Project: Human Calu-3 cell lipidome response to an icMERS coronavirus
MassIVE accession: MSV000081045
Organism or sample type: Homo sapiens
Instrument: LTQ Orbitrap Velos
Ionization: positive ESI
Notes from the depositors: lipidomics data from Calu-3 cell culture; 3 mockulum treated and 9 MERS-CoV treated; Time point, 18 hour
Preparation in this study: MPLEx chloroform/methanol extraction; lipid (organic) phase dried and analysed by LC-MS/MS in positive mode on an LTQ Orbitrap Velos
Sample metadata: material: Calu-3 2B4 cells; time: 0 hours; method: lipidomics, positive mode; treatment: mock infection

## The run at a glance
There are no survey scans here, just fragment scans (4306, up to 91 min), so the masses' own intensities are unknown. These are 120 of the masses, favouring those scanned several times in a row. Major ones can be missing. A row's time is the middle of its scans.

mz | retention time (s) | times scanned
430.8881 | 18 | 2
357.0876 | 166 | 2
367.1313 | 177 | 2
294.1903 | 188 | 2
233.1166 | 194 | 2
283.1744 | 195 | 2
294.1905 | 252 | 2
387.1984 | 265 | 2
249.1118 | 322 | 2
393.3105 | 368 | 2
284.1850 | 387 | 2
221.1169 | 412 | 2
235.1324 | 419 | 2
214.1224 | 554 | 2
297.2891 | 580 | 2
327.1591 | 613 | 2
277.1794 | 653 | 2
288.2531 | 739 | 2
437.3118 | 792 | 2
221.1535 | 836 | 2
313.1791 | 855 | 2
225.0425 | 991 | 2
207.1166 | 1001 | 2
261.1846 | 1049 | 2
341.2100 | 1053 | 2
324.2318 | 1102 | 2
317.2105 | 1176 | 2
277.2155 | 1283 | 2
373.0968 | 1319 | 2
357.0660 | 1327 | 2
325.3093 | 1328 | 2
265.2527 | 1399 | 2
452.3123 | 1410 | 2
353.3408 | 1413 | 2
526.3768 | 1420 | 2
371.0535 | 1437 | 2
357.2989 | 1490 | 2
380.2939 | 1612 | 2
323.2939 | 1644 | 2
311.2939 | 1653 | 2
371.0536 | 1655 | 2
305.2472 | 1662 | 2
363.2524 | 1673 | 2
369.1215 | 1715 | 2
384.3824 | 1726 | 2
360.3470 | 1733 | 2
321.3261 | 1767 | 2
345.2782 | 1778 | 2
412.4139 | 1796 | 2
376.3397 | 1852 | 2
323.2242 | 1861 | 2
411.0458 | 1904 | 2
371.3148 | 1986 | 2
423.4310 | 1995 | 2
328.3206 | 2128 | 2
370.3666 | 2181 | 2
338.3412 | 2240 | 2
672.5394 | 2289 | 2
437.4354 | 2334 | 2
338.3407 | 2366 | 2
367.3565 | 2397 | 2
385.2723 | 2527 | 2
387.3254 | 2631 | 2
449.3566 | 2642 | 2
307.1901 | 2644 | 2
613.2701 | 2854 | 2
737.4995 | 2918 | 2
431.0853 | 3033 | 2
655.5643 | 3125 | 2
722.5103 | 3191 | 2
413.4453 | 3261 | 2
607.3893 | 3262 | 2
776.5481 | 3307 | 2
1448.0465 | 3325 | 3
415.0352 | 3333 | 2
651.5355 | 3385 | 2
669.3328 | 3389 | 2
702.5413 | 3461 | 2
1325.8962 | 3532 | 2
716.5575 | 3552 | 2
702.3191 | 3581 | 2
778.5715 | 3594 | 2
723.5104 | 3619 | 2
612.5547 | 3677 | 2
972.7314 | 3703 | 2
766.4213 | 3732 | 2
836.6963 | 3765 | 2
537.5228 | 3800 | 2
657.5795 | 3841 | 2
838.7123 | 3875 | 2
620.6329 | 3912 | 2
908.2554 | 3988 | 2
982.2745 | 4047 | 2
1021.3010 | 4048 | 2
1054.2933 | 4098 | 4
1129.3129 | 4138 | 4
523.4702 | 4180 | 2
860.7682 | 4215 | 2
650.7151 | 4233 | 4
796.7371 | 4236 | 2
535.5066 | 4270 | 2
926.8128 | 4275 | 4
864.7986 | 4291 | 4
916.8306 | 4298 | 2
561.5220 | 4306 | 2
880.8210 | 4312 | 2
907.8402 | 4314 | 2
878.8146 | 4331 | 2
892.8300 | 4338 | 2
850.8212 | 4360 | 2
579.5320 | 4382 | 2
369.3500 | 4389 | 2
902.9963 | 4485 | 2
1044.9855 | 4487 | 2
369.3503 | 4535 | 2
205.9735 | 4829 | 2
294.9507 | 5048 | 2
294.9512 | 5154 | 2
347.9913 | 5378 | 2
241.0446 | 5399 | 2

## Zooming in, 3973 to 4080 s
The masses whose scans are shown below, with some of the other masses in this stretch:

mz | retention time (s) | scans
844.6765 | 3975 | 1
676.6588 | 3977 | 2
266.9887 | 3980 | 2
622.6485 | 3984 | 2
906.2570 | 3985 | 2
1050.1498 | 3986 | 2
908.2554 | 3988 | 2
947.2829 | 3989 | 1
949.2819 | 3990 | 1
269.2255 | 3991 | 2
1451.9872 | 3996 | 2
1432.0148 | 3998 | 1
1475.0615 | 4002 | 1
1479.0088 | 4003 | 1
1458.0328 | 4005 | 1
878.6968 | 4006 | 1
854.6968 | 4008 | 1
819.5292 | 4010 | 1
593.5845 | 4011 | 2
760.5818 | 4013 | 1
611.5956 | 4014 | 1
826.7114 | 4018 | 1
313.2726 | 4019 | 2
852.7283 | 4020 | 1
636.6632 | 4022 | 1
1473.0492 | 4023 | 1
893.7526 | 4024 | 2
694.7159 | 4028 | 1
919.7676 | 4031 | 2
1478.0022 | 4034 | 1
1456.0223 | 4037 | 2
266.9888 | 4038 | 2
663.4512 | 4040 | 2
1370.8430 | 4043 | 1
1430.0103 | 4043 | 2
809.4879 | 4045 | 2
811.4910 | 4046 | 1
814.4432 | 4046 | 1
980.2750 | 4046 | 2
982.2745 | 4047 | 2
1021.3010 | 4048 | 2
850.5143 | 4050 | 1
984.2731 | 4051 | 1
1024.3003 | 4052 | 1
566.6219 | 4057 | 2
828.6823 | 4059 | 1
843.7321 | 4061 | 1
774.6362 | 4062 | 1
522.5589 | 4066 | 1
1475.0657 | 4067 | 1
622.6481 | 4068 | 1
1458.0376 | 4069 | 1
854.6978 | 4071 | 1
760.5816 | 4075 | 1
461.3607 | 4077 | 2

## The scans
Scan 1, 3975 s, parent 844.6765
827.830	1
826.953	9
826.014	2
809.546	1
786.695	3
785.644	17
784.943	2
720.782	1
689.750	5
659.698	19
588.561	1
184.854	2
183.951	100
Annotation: Best ion formula, uncertain: C48H95NO8P+. A better scan would help confirm this. Some main peaks are unassigned, so the spectrum may be mixed.

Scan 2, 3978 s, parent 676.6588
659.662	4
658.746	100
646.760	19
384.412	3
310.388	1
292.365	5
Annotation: Composition C44H86NO3+; not identified further. A better scan would help confirm this. Some main peaks are unassigned, so the spectrum may be mixed.

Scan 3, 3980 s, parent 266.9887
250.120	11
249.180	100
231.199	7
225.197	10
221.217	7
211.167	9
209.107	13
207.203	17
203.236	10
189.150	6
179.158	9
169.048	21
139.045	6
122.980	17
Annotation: Likely inorganic or metal-containing ion. A better scan would help confirm this.

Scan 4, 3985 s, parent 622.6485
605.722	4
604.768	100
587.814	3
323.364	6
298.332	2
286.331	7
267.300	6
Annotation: Best ion formula, uncertain: C41H84NO2+. Some main peaks are unassigned, so the spectrum may be mixed.

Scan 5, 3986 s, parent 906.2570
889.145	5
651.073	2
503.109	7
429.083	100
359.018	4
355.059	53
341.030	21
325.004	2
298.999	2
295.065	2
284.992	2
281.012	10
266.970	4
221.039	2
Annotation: Likely siloxane background ion.

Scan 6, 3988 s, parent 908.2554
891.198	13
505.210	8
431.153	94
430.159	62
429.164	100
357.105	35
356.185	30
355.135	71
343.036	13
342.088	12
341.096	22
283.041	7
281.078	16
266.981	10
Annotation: Likely siloxane background ion. A better scan would help confirm this.

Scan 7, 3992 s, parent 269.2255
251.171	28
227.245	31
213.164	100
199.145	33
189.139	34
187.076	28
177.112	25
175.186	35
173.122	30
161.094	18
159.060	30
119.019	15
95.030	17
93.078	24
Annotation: Best ion formula, uncertain: C20H29+. Some main peaks are unassigned, so the spectrum may be mixed.

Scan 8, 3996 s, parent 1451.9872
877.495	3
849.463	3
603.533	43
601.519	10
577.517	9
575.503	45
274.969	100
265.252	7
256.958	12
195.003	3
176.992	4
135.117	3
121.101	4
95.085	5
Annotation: Likely formula C79H146O17P2 ([M+Na]+, ion C79H146NaO17P2+). Class: Glycerophospholipids.
Peaks: 274.969 = C3H10NaO9P2+; 265.252 = C18H33O+; 256.958 = C3H8NaO8P2+; 95.085 = C7H11+

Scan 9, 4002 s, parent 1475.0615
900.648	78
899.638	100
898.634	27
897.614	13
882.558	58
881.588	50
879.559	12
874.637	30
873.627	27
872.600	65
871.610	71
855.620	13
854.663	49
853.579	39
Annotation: Best ion formula, uncertain: C81H152NO17P2+. The selected precursor is its M+2 isotope peak.

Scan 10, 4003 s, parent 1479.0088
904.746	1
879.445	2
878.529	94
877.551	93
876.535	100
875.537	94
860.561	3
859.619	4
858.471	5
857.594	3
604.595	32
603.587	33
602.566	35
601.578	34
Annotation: Best ion formula, uncertain: C81H148NaO17P2+. The selected precursor is its M+1 isotope peak.

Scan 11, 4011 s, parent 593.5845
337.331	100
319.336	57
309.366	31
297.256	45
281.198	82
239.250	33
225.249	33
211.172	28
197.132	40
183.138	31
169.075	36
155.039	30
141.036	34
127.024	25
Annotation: Best ion formula, uncertain: C39H77O3+. A better scan would help confirm this.

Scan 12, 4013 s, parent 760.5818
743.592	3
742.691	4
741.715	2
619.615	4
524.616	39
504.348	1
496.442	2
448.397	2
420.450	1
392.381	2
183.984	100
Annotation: Best ion formula, uncertain: C42H83NO8P+. A better scan would help confirm this. Some main peaks are unassigned, so the spectrum may be mixed.

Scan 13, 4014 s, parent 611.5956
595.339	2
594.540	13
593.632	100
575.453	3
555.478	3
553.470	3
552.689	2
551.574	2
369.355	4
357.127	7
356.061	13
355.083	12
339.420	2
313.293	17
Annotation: Best ion formula, uncertain: C39H79O4+. A better scan would help confirm this. Some main peaks are unassigned, so the spectrum may be mixed.

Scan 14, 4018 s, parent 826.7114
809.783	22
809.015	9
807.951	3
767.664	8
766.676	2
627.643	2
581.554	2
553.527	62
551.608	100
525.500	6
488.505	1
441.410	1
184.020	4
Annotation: Composition C49H96NO8+; not identified further. A better scan would help confirm this.

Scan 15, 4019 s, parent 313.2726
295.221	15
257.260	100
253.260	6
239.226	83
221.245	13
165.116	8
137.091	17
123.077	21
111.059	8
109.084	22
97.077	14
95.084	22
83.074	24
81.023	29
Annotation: Composition C19H37O3+; not identified further. A better scan would help confirm this.

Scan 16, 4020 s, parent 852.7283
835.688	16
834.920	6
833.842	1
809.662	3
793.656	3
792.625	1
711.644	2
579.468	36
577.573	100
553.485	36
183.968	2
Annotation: Best ion formula, uncertain: C51H98NO8+. A better scan would help confirm this.

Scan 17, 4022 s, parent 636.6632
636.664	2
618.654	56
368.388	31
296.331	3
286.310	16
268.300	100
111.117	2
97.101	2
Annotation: [M+H]+ of C42H85NO2; a weak lead is N-[(2S,3R)-3-hydroxyoctadecan-2-yl]tetracosanamide, CCCCCCCCCCCCCCCCCCCCCCCC(=O)NC(C)C(O)CCCCCCCCCCCCCCC or something close to it.
Peaks: 636.664 = C42H86NO2+ (precursor); 618.654 = C42H84NO+; 368.388 = C24H50NO+; 286.310 = C18H40NO+; 268.300 = C18H38N+

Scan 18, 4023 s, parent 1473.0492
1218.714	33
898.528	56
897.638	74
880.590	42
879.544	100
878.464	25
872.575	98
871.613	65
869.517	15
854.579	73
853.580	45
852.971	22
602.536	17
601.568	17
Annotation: Best ion formula, uncertain: C81H152NO17P2+. Some main peaks are unassigned, so the spectrum may be mixed.

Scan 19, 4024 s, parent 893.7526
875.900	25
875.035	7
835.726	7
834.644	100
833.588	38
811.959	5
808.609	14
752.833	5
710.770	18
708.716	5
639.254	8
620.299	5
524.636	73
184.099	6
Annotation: Best ion formula, uncertain: C53H101N2O8+. Another ion of the same compound would help confirm this.

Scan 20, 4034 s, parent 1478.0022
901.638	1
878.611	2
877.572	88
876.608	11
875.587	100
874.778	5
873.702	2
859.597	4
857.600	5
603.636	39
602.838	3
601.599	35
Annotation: Best ion formula, uncertain: C81H148NaO17P2+. A better scan would help confirm this. Some main peaks are unassigned, so the spectrum may be mixed.

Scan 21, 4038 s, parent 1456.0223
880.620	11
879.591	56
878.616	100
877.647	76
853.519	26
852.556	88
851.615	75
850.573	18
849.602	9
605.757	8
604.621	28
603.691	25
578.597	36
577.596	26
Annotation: Best ion formula, uncertain: C81H149O17P2+. Another ion of the same compound would help confirm this. Some main peaks are unassigned, so the spectrum may be mixed.

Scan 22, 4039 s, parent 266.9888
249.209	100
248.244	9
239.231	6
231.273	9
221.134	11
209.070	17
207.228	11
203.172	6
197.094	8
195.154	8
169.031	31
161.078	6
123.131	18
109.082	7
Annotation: Likely inorganic or metal-containing ion. A better scan would help confirm this.

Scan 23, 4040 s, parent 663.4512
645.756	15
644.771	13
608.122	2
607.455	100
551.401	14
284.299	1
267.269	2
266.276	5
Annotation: Composition C42H64O4P+; not identified further. A better scan would help confirm this. Some main peaks are unassigned, so the spectrum may be mixed.

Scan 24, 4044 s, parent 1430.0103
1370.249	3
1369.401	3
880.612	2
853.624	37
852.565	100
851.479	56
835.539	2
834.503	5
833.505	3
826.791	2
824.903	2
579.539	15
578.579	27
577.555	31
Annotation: Best ion formula, uncertain: C79H147O17P2+. Another ion of the same compound would help confirm this. Some main peaks are unassigned, so the spectrum may be mixed.

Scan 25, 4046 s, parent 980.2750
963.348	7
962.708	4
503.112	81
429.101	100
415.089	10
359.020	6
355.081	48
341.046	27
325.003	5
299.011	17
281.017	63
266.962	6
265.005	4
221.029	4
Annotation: Likely siloxane background ion. A better scan would help confirm this.

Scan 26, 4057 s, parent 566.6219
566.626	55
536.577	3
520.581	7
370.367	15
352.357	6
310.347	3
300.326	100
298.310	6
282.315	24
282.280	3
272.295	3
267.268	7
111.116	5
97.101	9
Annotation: Formula candidates: C38H80NO+ 0.73. If right, neutral C38H79NO, [M+H]+. If C38H80NO+: assigned ions: 520.581 C36H74N+, 300.326 C19H42NO+, 298.310 C19H40NO+, 282.315 C19H40N+, 267.268 C18H35O+, 111.116 C8H15+, 97.101 C7H13+. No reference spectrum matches.

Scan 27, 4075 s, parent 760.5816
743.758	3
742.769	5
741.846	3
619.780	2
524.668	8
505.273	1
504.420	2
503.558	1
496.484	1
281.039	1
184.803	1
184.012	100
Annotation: Best ion formula, uncertain: C42H83NO8P+.

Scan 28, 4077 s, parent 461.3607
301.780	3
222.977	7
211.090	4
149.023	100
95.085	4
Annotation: Likely formula C29H48O4 ([M+H]+, ion C29H49O4+). Class: Benzene and substituted derivatives.
Peaks: 149.023 = C8H5O3+
Candidates for C29H48O4 [M+H]+, with the chance of each: 1-O-decyl 2-O-undecyl benzene-1,2-dicarboxylate, CCCCCCCCCCCOC(=O)c1ccccc1C(=O)OCCCCCCCCCC (27%); 1-O-decyl 2-O-(9-methyldecyl) benzene-1,2-dicarboxylate, CCCCCCCCCCOC(=O)c1ccccc1C(=O)OCCCCCCCCC(C)C (5%); 1-O-hexadecyl 2-O-(3-methylbutyl) benzene-1,2-dicarboxylate, CCCCCCCCCCCCCCCCOC(=O)c1ccccc1C(=O)OCCC(C)C (4%); CCCCCCCCCCCCCCOC(=O)c1ccccc1C(=O)OC(C)CCC(C)C (3%); 2-O-(8-methylnonyl) 1-O-undecyl benzene-1,2-dicarboxylate, CCCCCCCCCCCOC(=O)c1ccccc1C(=O)OCCCCCCCC(C)C (3%); other (58%)

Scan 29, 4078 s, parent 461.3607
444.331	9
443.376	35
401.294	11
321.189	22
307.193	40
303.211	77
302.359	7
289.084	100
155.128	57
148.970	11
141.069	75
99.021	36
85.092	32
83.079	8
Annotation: Best ion formula, uncertain: C29H49O4+. A better scan would help confirm this. Some main peaks are unassigned, so the spectrum may be mixed.

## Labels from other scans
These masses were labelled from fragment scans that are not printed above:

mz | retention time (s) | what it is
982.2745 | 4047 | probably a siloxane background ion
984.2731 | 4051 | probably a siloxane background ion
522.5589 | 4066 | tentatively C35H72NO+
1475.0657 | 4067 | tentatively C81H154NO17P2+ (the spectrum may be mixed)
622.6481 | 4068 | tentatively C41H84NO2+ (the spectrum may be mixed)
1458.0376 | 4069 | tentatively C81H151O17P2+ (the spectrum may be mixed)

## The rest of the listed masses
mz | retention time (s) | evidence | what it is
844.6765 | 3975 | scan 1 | tentatively C48H95NO8P+ (the spectrum may be mixed)
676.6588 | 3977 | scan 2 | probably C44H86NO3+ (the spectrum may be mixed)
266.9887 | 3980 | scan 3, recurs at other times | probably an inorganic or metal-containing ion (perhaps background, or a peak's tail)
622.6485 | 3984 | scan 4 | tentatively C41H84NO2+ (the spectrum may be mixed)
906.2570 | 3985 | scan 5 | probably a siloxane background ion
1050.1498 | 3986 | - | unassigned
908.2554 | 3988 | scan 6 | probably a siloxane background ion
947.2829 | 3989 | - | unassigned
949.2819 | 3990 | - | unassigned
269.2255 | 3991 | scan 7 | tentatively C20H29+ (the spectrum may be mixed)
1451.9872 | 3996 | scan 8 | probably C79H146O17P2 [M+Na]+
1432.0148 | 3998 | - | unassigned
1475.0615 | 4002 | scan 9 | perhaps an isotope peak of C81H152NO17P2+
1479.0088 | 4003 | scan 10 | perhaps an isotope peak of C81H148NaO17P2+
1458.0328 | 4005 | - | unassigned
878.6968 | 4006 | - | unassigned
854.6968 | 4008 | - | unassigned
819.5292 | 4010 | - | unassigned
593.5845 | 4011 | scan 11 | tentatively C39H77O3+
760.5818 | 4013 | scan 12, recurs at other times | tentatively C42H83NO8P+ (the spectrum may be mixed) (perhaps background, or a peak's tail)
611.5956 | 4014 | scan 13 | tentatively C39H79O4+ (the spectrum may be mixed)
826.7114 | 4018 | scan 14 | probably C49H96NO8+
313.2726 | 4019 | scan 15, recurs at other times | probably C19H37O3+ (perhaps background, or a peak's tail)
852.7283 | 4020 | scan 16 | tentatively C51H98NO8+
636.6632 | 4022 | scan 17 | tentatively N-[(2S,3R)-3-hydroxyoctadecan-2-yl]tetracosanamide or an isomer, C42H85NO2 [M+H]+
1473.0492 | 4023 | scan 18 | tentatively C81H152NO17P2+ (the spectrum may be mixed)
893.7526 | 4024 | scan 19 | tentatively C53H101N2O8+
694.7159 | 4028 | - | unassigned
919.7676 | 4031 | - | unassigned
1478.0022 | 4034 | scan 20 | tentatively C81H148NaO17P2+ (the spectrum may be mixed)
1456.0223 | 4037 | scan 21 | tentatively C81H149O17P2+ (the spectrum may be mixed)
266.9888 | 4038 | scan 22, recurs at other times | probably an inorganic or metal-containing ion (perhaps background, or a peak's tail)
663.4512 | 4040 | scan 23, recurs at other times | probably C42H64O4P+ (the spectrum may be mixed) (perhaps background, or a peak's tail)
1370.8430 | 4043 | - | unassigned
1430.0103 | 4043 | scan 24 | tentatively C79H147O17P2+ (the spectrum may be mixed)
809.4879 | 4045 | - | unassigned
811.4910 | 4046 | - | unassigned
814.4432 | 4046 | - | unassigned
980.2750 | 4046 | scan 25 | probably a siloxane background ion
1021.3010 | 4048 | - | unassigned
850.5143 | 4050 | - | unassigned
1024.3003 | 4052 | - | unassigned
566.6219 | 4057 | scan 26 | unassigned
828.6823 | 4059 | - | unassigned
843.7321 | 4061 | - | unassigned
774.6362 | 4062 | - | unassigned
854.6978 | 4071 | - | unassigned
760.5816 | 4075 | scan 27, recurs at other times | tentatively C42H83NO8P+ (perhaps background, or a peak's tail)
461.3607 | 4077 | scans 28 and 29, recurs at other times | probably C29H48O4 [M+H]+ (perhaps background, or a peak's tail)